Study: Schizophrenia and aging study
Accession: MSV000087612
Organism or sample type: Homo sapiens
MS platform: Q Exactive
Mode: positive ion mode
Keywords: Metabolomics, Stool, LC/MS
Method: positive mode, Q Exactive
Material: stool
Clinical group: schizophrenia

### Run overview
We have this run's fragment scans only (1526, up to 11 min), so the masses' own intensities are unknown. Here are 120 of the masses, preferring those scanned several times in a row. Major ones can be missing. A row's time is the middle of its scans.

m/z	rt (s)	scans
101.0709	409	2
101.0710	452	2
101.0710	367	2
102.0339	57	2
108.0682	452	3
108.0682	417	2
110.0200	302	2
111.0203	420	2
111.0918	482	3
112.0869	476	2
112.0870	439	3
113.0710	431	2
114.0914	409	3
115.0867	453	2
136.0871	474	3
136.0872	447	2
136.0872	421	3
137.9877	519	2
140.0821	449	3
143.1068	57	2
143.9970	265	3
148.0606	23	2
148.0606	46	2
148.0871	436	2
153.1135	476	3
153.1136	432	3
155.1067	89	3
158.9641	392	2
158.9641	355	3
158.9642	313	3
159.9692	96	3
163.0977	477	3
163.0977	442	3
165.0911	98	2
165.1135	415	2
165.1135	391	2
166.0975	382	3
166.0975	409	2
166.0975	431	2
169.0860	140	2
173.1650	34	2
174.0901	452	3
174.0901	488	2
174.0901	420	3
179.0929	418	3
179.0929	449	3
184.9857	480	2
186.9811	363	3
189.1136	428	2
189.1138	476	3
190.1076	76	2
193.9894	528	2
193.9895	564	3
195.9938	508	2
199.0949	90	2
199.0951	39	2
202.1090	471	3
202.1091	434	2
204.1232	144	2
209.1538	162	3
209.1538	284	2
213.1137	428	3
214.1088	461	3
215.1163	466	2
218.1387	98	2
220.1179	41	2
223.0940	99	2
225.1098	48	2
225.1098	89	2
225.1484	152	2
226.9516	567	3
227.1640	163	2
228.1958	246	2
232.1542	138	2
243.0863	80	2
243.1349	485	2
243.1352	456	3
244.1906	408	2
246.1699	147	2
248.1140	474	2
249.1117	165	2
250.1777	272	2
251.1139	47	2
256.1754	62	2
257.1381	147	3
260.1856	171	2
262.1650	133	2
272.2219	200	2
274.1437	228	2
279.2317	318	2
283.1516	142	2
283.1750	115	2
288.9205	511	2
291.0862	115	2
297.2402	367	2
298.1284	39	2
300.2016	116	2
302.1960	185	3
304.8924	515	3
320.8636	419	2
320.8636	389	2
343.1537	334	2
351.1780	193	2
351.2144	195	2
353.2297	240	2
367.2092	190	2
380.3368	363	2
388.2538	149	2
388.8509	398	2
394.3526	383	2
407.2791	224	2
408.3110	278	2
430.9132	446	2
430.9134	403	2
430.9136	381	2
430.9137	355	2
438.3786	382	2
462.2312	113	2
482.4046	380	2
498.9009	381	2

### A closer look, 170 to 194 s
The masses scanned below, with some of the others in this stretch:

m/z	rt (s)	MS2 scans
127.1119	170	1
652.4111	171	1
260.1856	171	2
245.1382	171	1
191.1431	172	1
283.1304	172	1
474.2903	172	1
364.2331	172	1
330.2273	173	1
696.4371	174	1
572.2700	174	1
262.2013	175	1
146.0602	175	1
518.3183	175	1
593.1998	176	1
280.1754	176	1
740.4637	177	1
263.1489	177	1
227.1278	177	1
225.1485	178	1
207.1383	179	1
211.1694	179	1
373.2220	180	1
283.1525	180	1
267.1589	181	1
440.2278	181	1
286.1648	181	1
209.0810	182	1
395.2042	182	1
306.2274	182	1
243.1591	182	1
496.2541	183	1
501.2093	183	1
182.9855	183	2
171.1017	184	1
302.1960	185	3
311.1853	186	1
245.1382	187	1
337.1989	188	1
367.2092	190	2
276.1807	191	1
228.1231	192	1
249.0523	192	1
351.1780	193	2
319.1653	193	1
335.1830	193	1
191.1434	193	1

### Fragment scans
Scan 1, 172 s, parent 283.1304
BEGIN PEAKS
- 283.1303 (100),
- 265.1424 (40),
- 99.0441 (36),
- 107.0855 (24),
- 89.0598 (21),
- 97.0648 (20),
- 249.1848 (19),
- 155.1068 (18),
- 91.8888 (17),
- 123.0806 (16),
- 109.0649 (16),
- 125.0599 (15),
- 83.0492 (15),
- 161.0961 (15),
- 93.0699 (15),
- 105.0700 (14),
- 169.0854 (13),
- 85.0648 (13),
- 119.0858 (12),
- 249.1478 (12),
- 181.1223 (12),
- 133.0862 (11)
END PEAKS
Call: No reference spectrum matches. No formula scored well. Small ions: 155.1068 C9H15O2+, 133.0862 C6H13O3+, 125.0599 C7H9O2+, 123.0806 C8H11O+, 119.0858 C9H11+, 109.0649 C7H9O+, 107.0855 C8H11+, 105.0700 C8H9+, 99.0441 C5H7O2+, 97.0648 C6H9O+, 93.0699 C7H9+, 89.0598 C4H9O2+, 85.0648 C5H9O+, 83.0492 C5H7O+. Possible markers: 133.0862 (polyethylene glycol unit), 89.0598 (polyethylene glycol unit).

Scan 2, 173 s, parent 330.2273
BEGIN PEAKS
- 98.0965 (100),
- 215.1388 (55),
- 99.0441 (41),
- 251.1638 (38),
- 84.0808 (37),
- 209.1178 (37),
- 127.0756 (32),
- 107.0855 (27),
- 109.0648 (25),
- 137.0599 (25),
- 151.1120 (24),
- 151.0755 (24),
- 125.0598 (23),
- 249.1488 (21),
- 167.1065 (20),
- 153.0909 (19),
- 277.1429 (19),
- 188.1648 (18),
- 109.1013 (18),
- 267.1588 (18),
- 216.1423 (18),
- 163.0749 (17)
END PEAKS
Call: Ion formula probably C17H32NO5+. A better scan would help confirm this. Confidence 0.77.
Fragment ions: 99.0441 = C5H7O2+; 107.0855 = C8H11+; 109.0648 = C7H9O+; 109.1013 = C8H13+; 125.0598 = C7H9O2+; 127.0756 = C7H11O2+; 137.0599 = C8H9O2+; 151.0755 = C9H11O2+; 151.1120 = C10H15O+; 153.0909 = C9H13O2+; 163.0749 = C10H11O2+; 167.1065 = C10H15O2+; 188.1648 = C10H22NO2+; 249.1488 = C15H21O3+; 251.1638 = C15H23O3+; 267.1588 = C15H23O4+

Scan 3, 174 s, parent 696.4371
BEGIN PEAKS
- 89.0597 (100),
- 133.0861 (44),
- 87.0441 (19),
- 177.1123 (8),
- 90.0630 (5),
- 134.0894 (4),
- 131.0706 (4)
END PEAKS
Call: Likely HO-PEG15-OH, OCCOCCOCCOCCOCCOCCOCCOCCOCCOCCOCCOCCOCCOCCOCCO (C30H62O16, [M+NH4]+). Confidence 0.89. Likely class: Organooxygen compounds.
Possible structures for C30H62O16 [M+NH4]+ (probability): HO-PEG15-OH, OCCOCCOCCOCCOCCOCCOCCOCCOCCOCCOCCOCCOCCOCCOCCO, p=0.89; none of these, p=0.11
Fragment ions: 87.0441 = C4H7O2+; 89.0597 = C4H9O2+; 133.0861 = C6H13O3+; 177.1123 = C8H17O4+

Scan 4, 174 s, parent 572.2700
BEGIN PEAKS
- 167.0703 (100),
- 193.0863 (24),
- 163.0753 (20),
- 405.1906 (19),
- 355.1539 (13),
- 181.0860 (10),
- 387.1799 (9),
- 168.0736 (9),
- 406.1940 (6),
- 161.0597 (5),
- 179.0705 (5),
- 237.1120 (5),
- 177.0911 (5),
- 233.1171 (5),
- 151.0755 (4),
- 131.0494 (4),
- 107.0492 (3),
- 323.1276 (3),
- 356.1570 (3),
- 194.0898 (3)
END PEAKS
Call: Tentatively Ssioriside, COc1cc(CC(CO)C(COC2OCC(O)C(O)C2O)Cc2cc(OC)c(O)c(OC)c2)cc(OC)c1O or a related isomer (C27H38O12, [M+NH4]+). Confidence 0.69. Likely class: Lignan glycosides.
Fragment ions: 151.0755 = C9H11O2+; 161.0597 = C10H9O2+; 163.0753 = C10H11O2+; 167.0703 = C9H11O3+; 177.0911 = C11H13O2+; 179.0705 = C10H11O3+; 181.0860 = C10H13O3+; 193.0863 = C11H13O3+; 233.1171 = C14H17O3+; 237.1120 = C13H17O4+; 405.1906 = C22H29O7+

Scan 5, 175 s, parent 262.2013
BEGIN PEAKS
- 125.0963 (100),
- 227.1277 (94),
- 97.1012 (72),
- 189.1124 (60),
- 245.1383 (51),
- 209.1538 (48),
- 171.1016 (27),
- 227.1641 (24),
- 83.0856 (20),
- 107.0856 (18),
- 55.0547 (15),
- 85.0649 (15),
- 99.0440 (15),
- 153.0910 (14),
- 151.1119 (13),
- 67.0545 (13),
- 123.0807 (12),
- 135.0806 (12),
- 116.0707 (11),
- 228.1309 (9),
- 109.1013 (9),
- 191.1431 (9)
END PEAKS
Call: Ion formula probably C13H28NO4+. Confidence 0.55.
Fragment ions: 55.0547 = C4H7+; 67.0545 = C5H7+; 83.0856 = C6H11+; 85.0649 = C5H9O+; 97.1012 = C7H13+; 99.0440 = C5H7O2+; 107.0856 = C8H11+; 109.1013 = C8H13+; 123.0807 = C8H11O+; 125.0963 = C8H13O+; 135.0806 = C9H11O+; 151.1119 = C10H15O+; 189.1124 = C9H17O4+ (C4H11N lost); 191.1431 = C13H19O+; 209.1538 = C13H21O2+ (2 H2O + NH3 lost); 227.1641 = C13H23O3+ (H2O + NH3 lost)

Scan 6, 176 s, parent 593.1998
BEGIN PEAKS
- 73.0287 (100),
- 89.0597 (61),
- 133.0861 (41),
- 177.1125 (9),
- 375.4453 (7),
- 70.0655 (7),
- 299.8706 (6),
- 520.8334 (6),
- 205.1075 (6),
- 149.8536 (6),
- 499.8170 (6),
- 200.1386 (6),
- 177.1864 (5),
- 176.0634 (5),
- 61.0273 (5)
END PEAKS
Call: Comes out with scan 4, and together they fit one molecule, C27H38O12, as [M+NH4]+ there and [M+K]+ here. That would make the ion C27H38KO12+.
Fragment ions: 73.0287 = C3H5O2+; 89.0597 = C4H9O2+; 133.0861 = C6H13O3+; 177.1125 = C8H17O4+; 205.1075 = C9H17O5+

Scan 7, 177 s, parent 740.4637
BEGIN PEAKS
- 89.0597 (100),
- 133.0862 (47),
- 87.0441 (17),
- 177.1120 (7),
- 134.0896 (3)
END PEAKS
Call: Likely HO-PEG16-OH, OCCOCCOCCOCCOCCOCCOCCOCCOCCOCCOCCOCCOCCOCCOCCOCCO (C32H66O17, [M+NH4]+). Confidence 0.83. Likely class: Organooxygen compounds.
Possible structures for C32H66O17 [M+NH4]+ (probability): HO-PEG16-OH, OCCOCCOCCOCCOCCOCCOCCOCCOCCOCCOCCOCCOCCOCCOCCOCCO, p=0.83; none of these, p=0.17
Fragment ions: 87.0441 = C4H7O2+; 89.0597 = C4H9O2+; 133.0862 = C6H13O3+; 177.1120 = C8H17O4+

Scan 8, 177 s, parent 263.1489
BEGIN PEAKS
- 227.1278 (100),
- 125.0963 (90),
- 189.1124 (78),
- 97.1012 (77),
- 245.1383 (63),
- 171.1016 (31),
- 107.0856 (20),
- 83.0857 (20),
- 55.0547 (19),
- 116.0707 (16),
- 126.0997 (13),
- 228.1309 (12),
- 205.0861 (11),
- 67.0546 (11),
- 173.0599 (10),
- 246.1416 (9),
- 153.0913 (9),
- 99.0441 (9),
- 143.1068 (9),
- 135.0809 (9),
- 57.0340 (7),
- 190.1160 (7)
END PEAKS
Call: Probably MG 9:1;O2, C12H22O6, as [M+H]+. Confidence 0.77.
Fragment ions: 55.0547 = C4H7+; 57.0340 = C3H5O+; 67.0546 = C5H7+; 83.0857 = C6H11+; 97.1012 = C7H13+; 99.0441 = C5H7O2+; 107.0856 = C8H11+; 125.0963 = C8H13O+; 135.0809 = C9H11O+; 143.1068 = C8H15O2+; 153.0913 = C9H13O2+; 171.1016 = C9H15O3+ (C3H8O3 lost); 189.1124 = C9H17O4+ (C3H6O2 lost); 227.1278 = C12H19O4+ (2 H2O lost); 245.1383 = C12H21O5+ (H2O lost)

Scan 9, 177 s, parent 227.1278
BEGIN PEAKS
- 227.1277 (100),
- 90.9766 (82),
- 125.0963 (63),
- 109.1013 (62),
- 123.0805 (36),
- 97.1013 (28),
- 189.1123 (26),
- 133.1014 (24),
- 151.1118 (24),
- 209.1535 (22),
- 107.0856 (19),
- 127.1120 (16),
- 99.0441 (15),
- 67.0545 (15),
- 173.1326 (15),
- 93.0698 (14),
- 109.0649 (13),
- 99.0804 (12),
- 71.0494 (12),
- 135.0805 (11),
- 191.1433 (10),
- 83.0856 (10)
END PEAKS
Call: Comes out with scan 8, and the two masses fit one molecule, C12H22O6, as [M+H]+ there and [M+H-2H2O]+ here. So this ion is probably C12H19O4+.
Fragment ions: 67.0545 = C5H7+; 71.0494 = C4H7O+; 83.0856 = C6H11+; 93.0698 = C7H9+; 97.1013 = C7H13+; 99.0441 = C5H7O2+; 99.0804 = C6H11O+; 107.0856 = C8H11+; 109.0649 = C7H9O+; 109.1013 = C8H13+; 123.0805 = C8H11O+; 125.0963 = C8H13O+; 127.1120 = C8H15O+; 133.1014 = C10H13+ (C2H6O4 lost); 135.0805 = C9H11O+ (C3H8O3 lost); 151.1118 = C10H15O+ (C2H4O3 lost); 189.1123 = C9H17O4+ (C3H2 lost); 227.1277 = C12H19O4+ (precursor)

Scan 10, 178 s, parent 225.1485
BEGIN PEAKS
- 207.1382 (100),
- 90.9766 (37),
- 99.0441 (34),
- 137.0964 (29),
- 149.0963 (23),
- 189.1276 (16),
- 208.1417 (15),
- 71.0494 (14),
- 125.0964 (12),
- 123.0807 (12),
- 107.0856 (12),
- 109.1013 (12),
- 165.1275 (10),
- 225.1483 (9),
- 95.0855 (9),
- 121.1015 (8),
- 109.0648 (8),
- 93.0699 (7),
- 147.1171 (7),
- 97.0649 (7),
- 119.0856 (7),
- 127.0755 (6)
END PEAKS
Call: Ion C13H21O3+, likely [M+H]+ of C13H20O3; structure open. Confidence 0.88.
Fragment ions: 71.0494 = C4H7O+; 93.0699 = C7H9+; 95.0855 = C7H11+; 97.0649 = C6H9O+; 99.0441 = C5H7O2+; 107.0856 = C8H11+; 109.0648 = C7H9O+; 109.1013 = C8H13+; 119.0856 = C9H11+; 121.1015 = C9H13+; 123.0807 = C8H11O+; 125.0964 = C8H13O+; 127.0755 = C7H11O2+ (C6H10O lost); 137.0964 = C9H13O+ (C4H8O2 lost); 147.1171 = C11H15+ (C2H6O3 lost); 149.0963 = C10H13O+ (C3H8O2 lost); 165.1275 = C11H17O+ (C2H4O2 lost); 189.1276 = C13H17O+ (2 H2O lost); 207.1382 = C13H19O2+ (H2O lost); 225.1483 = C13H21O3+ (precursor)

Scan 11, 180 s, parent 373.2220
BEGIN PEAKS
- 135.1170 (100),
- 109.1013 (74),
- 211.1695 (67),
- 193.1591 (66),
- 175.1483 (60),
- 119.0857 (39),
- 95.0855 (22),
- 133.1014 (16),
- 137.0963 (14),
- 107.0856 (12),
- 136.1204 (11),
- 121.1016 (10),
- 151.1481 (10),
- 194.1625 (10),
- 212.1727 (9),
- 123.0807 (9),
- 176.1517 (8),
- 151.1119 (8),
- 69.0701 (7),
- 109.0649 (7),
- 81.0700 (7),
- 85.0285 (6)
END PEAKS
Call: Ion C19H33O7+, likely [M+H]+ of C19H32O7; structure open. Confidence 0.98. Likely class: Fatty Acyls.
Possible structures for C19H32O7 [M+H]+ (probability): CC1=CC(=O)CC(C)(C)C1CCC(C)OC1OC(CO)C(O)C(O)C1O, p=0.12; none of these, p=0.88
Fragment ions: 69.0701 = C5H9+; 81.0700 = C6H9+; 85.0285 = C4H5O2+; 95.0855 = C7H11+; 107.0856 = C8H11+; 109.0649 = C7H9O+; 109.1013 = C8H13+; 119.0857 = C9H11+; 121.1016 = C9H13+; 123.0807 = C8H11O+; 133.1014 = C10H13+; 135.1170 = C10H15+; 137.0963 = C9H13O+; 151.1119 = C10H15O+; 151.1481 = C11H19+; 175.1483 = C13H19+; 193.1591 = C13H21O+; 211.1695 = C13H23O2+

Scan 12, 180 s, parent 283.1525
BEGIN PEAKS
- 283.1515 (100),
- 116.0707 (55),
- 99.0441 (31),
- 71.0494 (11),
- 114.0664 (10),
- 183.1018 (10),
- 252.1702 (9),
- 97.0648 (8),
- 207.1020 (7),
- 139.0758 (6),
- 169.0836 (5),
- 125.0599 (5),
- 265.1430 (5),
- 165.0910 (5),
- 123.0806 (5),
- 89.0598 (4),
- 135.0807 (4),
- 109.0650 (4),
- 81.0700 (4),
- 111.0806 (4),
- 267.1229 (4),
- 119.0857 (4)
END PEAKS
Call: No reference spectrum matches. No formula scored well. Small ions: 139.0758 C8H11O2+, 135.0807 C9H11O+, 125.0599 C7H9O2+, 123.0806 C8H11O+, 119.0857 C9H11+, 116.0707 C5H10NO2+, 114.0664 C4H8N3O+, 111.0806 C7H11O+, 109.0650 C7H9O+, 99.0441 C5H7O2+, 97.0648 C6H9O+, 89.0598 C4H9O2+, 81.0700 C6H9+, 71.0494 C4H7O+.

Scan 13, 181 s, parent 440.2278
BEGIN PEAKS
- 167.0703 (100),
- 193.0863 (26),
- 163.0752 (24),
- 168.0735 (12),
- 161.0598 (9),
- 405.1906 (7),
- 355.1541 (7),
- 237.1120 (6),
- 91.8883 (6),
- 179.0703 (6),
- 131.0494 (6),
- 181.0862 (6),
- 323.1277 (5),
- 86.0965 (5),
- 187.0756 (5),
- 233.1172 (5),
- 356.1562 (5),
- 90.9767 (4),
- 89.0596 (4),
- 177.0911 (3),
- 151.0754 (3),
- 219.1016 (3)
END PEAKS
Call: [M+NH4]+ of C22H30O8; best candidate, uncertain: 5,5'-Dimethoxysecoisolariciresinol, COc1cc(CC(CO)C(CO)Cc2cc(OC)c(O)c(OC)c2)cc(OC)c1O. Confidence 0.51. Likely class: Dibenzylbutane lignans.
Possible structures for C22H30O8 [M+NH4]+ (probability): 5,5'-Dimethoxysecoisolariciresinol, COc1cc(CC(CO)C(CO)Cc2cc(OC)c(O)c(OC)c2)cc(OC)c1O, p=0.51; none of these, p=0.49
Fragment ions: 89.0596 = C4H9O2+; 131.0494 = C9H7O+; 161.0598 = C10H9O2+; 163.0752 = C10H11O2+; 167.0703 = C9H11O3+; 179.0703 = C10H11O3+; 181.0862 = C10H13O3+; 187.0756 = C12H11O2+; 193.0863 = C11H13O3+; 233.1172 = C14H17O3+; 237.1120 = C13H17O4+; 323.1277 = C20H19O4+; 355.1541 = C21H23O5+; 405.1906 = C22H29O7+ (H2O + NH3 lost)

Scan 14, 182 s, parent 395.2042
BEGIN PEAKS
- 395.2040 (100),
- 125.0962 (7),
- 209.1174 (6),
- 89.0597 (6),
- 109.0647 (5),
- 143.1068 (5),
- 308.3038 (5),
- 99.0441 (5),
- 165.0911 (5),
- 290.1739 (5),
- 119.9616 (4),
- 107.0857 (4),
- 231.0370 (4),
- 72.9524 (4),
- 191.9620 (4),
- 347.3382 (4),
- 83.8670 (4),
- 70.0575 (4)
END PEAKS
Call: Comes out with scan 11, and together they fit one molecule, C19H32O7, as [M+H]+ there and [M+Na]+ here. Tentatively Megastigm-5-en-4-one 9-glucoside, CC1=C(CCC(C)OC2OC(CO)C(O)C(O)C2O)C(C)(C)CCC1=O or a related isomer (C19H32O7, [M+Na]+). Confidence 0.52. Likely class: Fatty Acyls. This ion alone may not settle the call.
Fragment ions: 89.0597 = C4H9O2+; 99.0441 = C5H7O2+; 107.0857 = C8H11+; 109.0647 = C7H9O+; 125.0962 = C8H13O+; 143.1068 = C8H15O2+; 165.0911 = C10H13O2+; 209.1174 = C12H17O3+; 395.2040 = C19H32NaO7+ (precursor)

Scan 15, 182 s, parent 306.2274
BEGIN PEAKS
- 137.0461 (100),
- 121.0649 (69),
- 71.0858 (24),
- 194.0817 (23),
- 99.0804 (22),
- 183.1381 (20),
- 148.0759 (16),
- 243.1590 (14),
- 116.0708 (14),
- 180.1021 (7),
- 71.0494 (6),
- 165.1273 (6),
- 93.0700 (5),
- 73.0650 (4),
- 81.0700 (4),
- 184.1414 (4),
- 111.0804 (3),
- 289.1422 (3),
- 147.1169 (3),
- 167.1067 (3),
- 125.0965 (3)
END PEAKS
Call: Ion formula probably C15H32NO5+. This ion alone may not settle the call. Confidence 0.67.
Fragment ions: 71.0494 = C4H7O+; 71.0858 = C5H11+; 73.0650 = C4H9O+; 93.0700 = C7H9+; 99.0804 = C6H11O+; 116.0708 = C5H10NO2+; 121.0649 = C8H9O+; 148.0759 = C9H10NO+; 165.1273 = C11H17O+; 243.1590 = C13H23O4+

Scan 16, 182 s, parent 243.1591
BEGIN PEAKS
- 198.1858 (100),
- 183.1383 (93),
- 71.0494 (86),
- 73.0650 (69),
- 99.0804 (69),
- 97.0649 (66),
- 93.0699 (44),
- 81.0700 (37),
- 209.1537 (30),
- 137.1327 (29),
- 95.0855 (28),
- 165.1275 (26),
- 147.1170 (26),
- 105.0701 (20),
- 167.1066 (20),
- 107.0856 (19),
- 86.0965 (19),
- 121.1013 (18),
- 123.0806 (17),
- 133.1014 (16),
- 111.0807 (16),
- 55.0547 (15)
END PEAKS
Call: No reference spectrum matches. No formula scored well. Losses from the precursor: C2H4O2 to 183.1383. Small ions: 165.1275 C11H17O+, 137.1327 C10H17+, 123.0806 C8H11O+, 121.1013 C9H13+, 111.0807 C7H11O+, 107.0856 C8H11+, 99.0804 C6H11O+, 97.0649 C6H9O+, 95.0855 C7H11+, 93.0699 C7H9+, 86.0965 C5H12N+, 81.0700 C6H9+, 73.0650 C4H9O+, 71.0494 C4H7O+, 55.0547 C4H7+. Possible markers: 86.0965 (leucine or isoleucine immonium).

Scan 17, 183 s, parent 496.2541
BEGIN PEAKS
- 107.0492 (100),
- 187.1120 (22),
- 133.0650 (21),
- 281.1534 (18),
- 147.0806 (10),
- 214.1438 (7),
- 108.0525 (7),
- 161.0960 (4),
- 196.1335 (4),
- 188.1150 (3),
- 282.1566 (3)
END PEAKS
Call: Tentatively OCC1OC(OC(CCc2ccc(O)cc2)CC(O)CCc2ccc(O)cc2)C(O)C(O)C1O or a related isomer (C25H34O9, [M+NH4]+). Confidence 0.52.
Fragment ions: 107.0492 = C7H7O+; 133.0650 = C9H9O+; 147.0806 = C10H11O+; 161.0960 = C11H13O+; 187.1120 = C13H15O+; 214.1438 = C11H20NO3+

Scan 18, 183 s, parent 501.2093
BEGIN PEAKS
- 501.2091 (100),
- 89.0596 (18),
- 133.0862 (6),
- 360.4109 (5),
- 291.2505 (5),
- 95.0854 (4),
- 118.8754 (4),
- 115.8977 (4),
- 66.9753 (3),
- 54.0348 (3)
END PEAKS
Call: Appears at about the same time as scan 17, and the two masses fit one molecule, C25H34O9, as [M+NH4]+ there and [M+Na]+ here. So this ion is probably C25H34NaO9+.
Fragment ions: 89.0596 = C4H9O2+; 95.0854 = C7H11+; 133.0862 = C6H13O3+; 501.2091 = C25H34NaO9+ (precursor)

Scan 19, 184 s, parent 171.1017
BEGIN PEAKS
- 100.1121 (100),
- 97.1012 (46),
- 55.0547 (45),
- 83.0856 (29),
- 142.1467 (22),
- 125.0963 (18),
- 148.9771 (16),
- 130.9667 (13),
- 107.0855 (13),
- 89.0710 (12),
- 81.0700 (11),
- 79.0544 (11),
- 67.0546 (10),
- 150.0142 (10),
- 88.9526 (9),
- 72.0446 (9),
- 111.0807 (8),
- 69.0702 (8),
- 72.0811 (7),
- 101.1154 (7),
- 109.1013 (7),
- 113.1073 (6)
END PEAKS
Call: Ion C9H15O3+, likely [M+H]+ of C9H14O3; structure open. Confidence 0.76.
Fragment ions: 55.0547 = C4H7+; 67.0546 = C5H7+; 69.0702 = C5H9+; 79.0544 = C6H7+ (C3H8O3 lost); 81.0700 = C6H9+ (C3H6O3 lost); 83.0856 = C6H11+ (C3H4O3 lost); 97.1012 = C7H13+ (C2H2O3 lost); 107.0855 = C8H11+ (CH2O2 + H2O lost); 109.1013 = C8H13+ (CH2O3 lost); 111.0807 = C7H11O+ (C2H4O2 lost); 125.0963 = C8H13O+ (CH2O2 lost)

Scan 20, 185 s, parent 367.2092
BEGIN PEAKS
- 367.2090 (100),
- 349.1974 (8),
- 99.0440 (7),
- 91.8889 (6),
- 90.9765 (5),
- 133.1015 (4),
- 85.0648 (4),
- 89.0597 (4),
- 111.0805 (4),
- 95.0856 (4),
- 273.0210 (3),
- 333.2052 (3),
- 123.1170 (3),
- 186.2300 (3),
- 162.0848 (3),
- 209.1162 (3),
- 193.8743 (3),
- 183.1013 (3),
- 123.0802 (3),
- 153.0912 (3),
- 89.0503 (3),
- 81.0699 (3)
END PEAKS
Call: Ion formula probably C18H32NaO6+. Confidence 0.81.
Fragment ions: 81.0699 = C6H9+; 85.0648 = C5H9O+; 89.0597 = C4H9O2+; 95.0856 = C7H11+; 99.0440 = C5H7O2+; 111.0805 = C7H11O+; 123.0802 = C8H11O+; 123.1170 = C9H15+; 133.1015 = C10H13+; 153.0912 = C9H13O2+; 183.1013 = C10H15O3+; 367.2090 = C18H32NaO6+ (precursor)

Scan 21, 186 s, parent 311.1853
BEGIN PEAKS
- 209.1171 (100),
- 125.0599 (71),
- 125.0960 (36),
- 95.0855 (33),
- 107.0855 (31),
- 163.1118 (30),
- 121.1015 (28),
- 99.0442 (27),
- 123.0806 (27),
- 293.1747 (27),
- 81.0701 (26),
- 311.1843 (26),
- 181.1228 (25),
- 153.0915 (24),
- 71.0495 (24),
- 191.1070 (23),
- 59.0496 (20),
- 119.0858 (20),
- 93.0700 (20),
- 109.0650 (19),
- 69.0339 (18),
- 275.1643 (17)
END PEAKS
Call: Ion formula probably C17H27O5+. A better scan would help confirm this. Confidence 0.86.
Fragment ions: 59.0496 = C3H7O+; 69.0339 = C4H5O+; 71.0495 = C4H7O+; 81.0701 = C6H9+; 93.0700 = C7H9+; 95.0855 = C7H11+; 99.0442 = C5H7O2+; 107.0855 = C8H11+; 109.0650 = C7H9O+; 119.0858 = C9H11+; 121.1015 = C9H13+; 123.0806 = C8H11O+; 125.0599 = C7H9O2+; 125.0960 = C8H13O+; 153.0915 = C9H13O2+; 163.1118 = C11H15O+; 181.1228 = C11H17O2+; 191.1070 = C12H15O2+; 209.1171 = C12H17O3+; 275.1643 = C17H23O3+ (2 H2O lost); 293.1747 = C17H25O4+ (H2O lost); 311.1843 = C17H27O5+ (precursor)

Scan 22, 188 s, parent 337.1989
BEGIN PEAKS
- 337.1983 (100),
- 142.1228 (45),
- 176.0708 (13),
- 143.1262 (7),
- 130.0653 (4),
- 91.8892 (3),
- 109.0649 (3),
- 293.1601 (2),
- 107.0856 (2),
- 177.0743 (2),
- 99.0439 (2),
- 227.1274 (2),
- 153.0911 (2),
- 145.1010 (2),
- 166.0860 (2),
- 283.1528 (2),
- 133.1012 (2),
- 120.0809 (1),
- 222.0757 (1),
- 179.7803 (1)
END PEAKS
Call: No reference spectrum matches. No formula scored well. Small ions: 142.1228 C8H16NO+, 130.0653 C9H8N+, 109.0649 C7H9O+, 107.0856 C8H11+.

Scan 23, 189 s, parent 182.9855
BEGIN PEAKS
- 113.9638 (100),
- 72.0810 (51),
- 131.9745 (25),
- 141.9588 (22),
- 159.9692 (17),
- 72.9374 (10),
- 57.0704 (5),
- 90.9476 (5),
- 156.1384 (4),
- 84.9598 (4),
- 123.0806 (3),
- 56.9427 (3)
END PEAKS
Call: Probably not a sample metabolite as such: iron adduct ion, FeC5H7N2O2+. Confidence 0.82.

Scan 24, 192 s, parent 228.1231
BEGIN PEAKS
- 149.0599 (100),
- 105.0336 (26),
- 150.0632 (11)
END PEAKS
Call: Likely 2-(2-Hydroxyethoxy)ethyl benzoate, O=C(OCCOCCO)c1ccccc1 (C11H14O4, [M+NH4]+). Confidence 0.82. Likely class: Benzene and substituted derivatives.
Possible structures for C11H14O4 [M+NH4]+ (probability): 2-(2-Hydroxyethoxy)ethyl benzoate, O=C(OCCOCCO)c1ccccc1, p=0.82; none of these, p=0.18
Fragment ions: 105.0336 = C7H5O+ benzoyl; 149.0599 = C9H9O2+

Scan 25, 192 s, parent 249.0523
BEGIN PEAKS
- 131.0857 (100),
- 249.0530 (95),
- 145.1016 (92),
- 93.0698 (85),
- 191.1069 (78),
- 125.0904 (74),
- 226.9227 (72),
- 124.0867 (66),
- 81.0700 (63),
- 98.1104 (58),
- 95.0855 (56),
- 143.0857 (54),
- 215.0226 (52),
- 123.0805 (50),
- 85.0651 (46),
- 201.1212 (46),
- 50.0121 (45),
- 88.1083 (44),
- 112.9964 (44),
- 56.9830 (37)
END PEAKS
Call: Comes out with scan 24, and together they fit one molecule, C11H14O4, as [M+NH4]+ there and [M+K]+ here. That would make the ion C11H14KO4+.

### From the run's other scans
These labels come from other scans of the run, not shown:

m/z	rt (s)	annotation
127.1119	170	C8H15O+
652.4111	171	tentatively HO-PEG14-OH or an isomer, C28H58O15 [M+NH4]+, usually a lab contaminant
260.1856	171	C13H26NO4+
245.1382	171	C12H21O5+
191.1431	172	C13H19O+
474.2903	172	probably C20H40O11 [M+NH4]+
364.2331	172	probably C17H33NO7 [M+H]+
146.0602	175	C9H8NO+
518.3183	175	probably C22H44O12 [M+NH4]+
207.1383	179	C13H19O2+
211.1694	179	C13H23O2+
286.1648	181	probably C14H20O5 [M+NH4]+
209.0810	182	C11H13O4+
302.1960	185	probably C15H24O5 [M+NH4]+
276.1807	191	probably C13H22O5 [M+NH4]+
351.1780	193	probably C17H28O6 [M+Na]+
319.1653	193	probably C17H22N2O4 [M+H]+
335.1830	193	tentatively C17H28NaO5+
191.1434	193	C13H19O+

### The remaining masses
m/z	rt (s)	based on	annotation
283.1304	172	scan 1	no label
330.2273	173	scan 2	tentatively C17H32NO5+
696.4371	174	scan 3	likely HO-PEG15-OH, C30H62O16 [M+NH4]+, usually a lab contaminant
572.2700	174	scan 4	tentatively Ssioriside or an isomer, C27H38O12 [M+NH4]+
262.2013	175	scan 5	tentatively C13H28NO4+
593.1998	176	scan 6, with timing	probably [M+K]+ of the molecule that gives 572.2700 (tentatively Ssioriside or an isomer)
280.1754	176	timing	probably [M+NH4]+ of the molecule that gives 263.1489 (likely MG 9:1;O2)
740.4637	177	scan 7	likely HO-PEG16-OH, C32H66O17 [M+NH4]+, usually a lab contaminant
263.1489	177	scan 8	likely MG 9:1;O2, C12H22O6 [M+H]+
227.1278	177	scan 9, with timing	probably [M+H-2H2O]+ of the molecule that gives 263.1489 (likely MG 9:1;O2)
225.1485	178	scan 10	probably C13H20O3 [M+H]+
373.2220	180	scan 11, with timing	probably [M+H]+ of the molecule that gives 395.2042 (tentatively Megastigm-5-en-4-one 9-glucoside or an isomer)
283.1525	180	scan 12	no label
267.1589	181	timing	probably [M+H-H2O]+ of the molecule that gives 302.1960 (C15H24O5)
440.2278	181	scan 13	tentatively 5,5'-Dimethoxysecoisolariciresinol, C22H30O8 [M+NH4]+
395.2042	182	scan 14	tentatively Megastigm-5-en-4-one 9-glucoside or an isomer, C19H32O7 [M+Na]+
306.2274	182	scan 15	tentatively C15H32NO5+
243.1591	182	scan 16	no label
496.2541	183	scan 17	tentatively OCC1OC(OC(CCc2ccc(O)cc2)CC(O)CCc2ccc(O)cc2)C(O)C(O)C1O or an isomer, C25H34O9 [M+NH4]+
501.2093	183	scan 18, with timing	probably [M+Na]+ of the molecule that gives 496.2541 (C25H34O9)
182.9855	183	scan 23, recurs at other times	probably an iron adduct ion (perhaps background, or a peak's tail)
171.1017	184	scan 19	probably C9H14O3 [M+H]+
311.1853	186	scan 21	tentatively C17H27O5+
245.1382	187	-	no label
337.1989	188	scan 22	no label
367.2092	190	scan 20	tentatively C18H32NaO6+
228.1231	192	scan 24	likely 2-(2-Hydroxyethoxy)ethyl benzoate, C11H14O4 [M+NH4]+, usually a lab contaminant
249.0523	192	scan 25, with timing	probably [M+K]+ of the molecule that gives 228.1231 (likely 2-(2-Hydroxyethoxy)ethyl benzoate), usually a lab contaminant

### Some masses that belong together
- At 174 s, 2 masses probably come from one molecule, tentatively Ssioriside or an isomer (C27H38O12): 572.2700 [M+NH4]+ and 593.1998 [M+K]+.
- At 177 s, 3 masses probably come from one molecule, likely MG 9:1;O2 (C12H22O6): 263.1489 [M+H]+, 280.1754 [M+NH4]+ and 227.1278 [M+H-2H2O]+.
- At 182 s, 2 masses probably come from one molecule, tentatively Megastigm-5-en-4-one 9-glucoside or an isomer (C19H32O7): 395.2042 [M+Na]+ and 373.2220 [M+H]+.
- At 183 s, 2 masses probably come from one molecule, tentatively OCC1OC(OC(CCc2ccc(O)cc2)CC(O)CCc2ccc(O)cc2)C(O)C(O)C1O or an isomer (C25H34O9): 496.2541 [M+NH4]+ and 501.2093 [M+Na]+.
- At 185 s, 2 masses probably come from one molecule, C15H24O5: 302.1960 [M+NH4]+ and 267.1589 [M+H-H2O]+.
- At 192 s, 2 masses probably come from one molecule, likely 2-(2-Hydroxyethoxy)ethyl benzoate (C11H14O4), usually a lab contaminant: 228.1231 [M+NH4]+ and 249.0523 [M+K]+.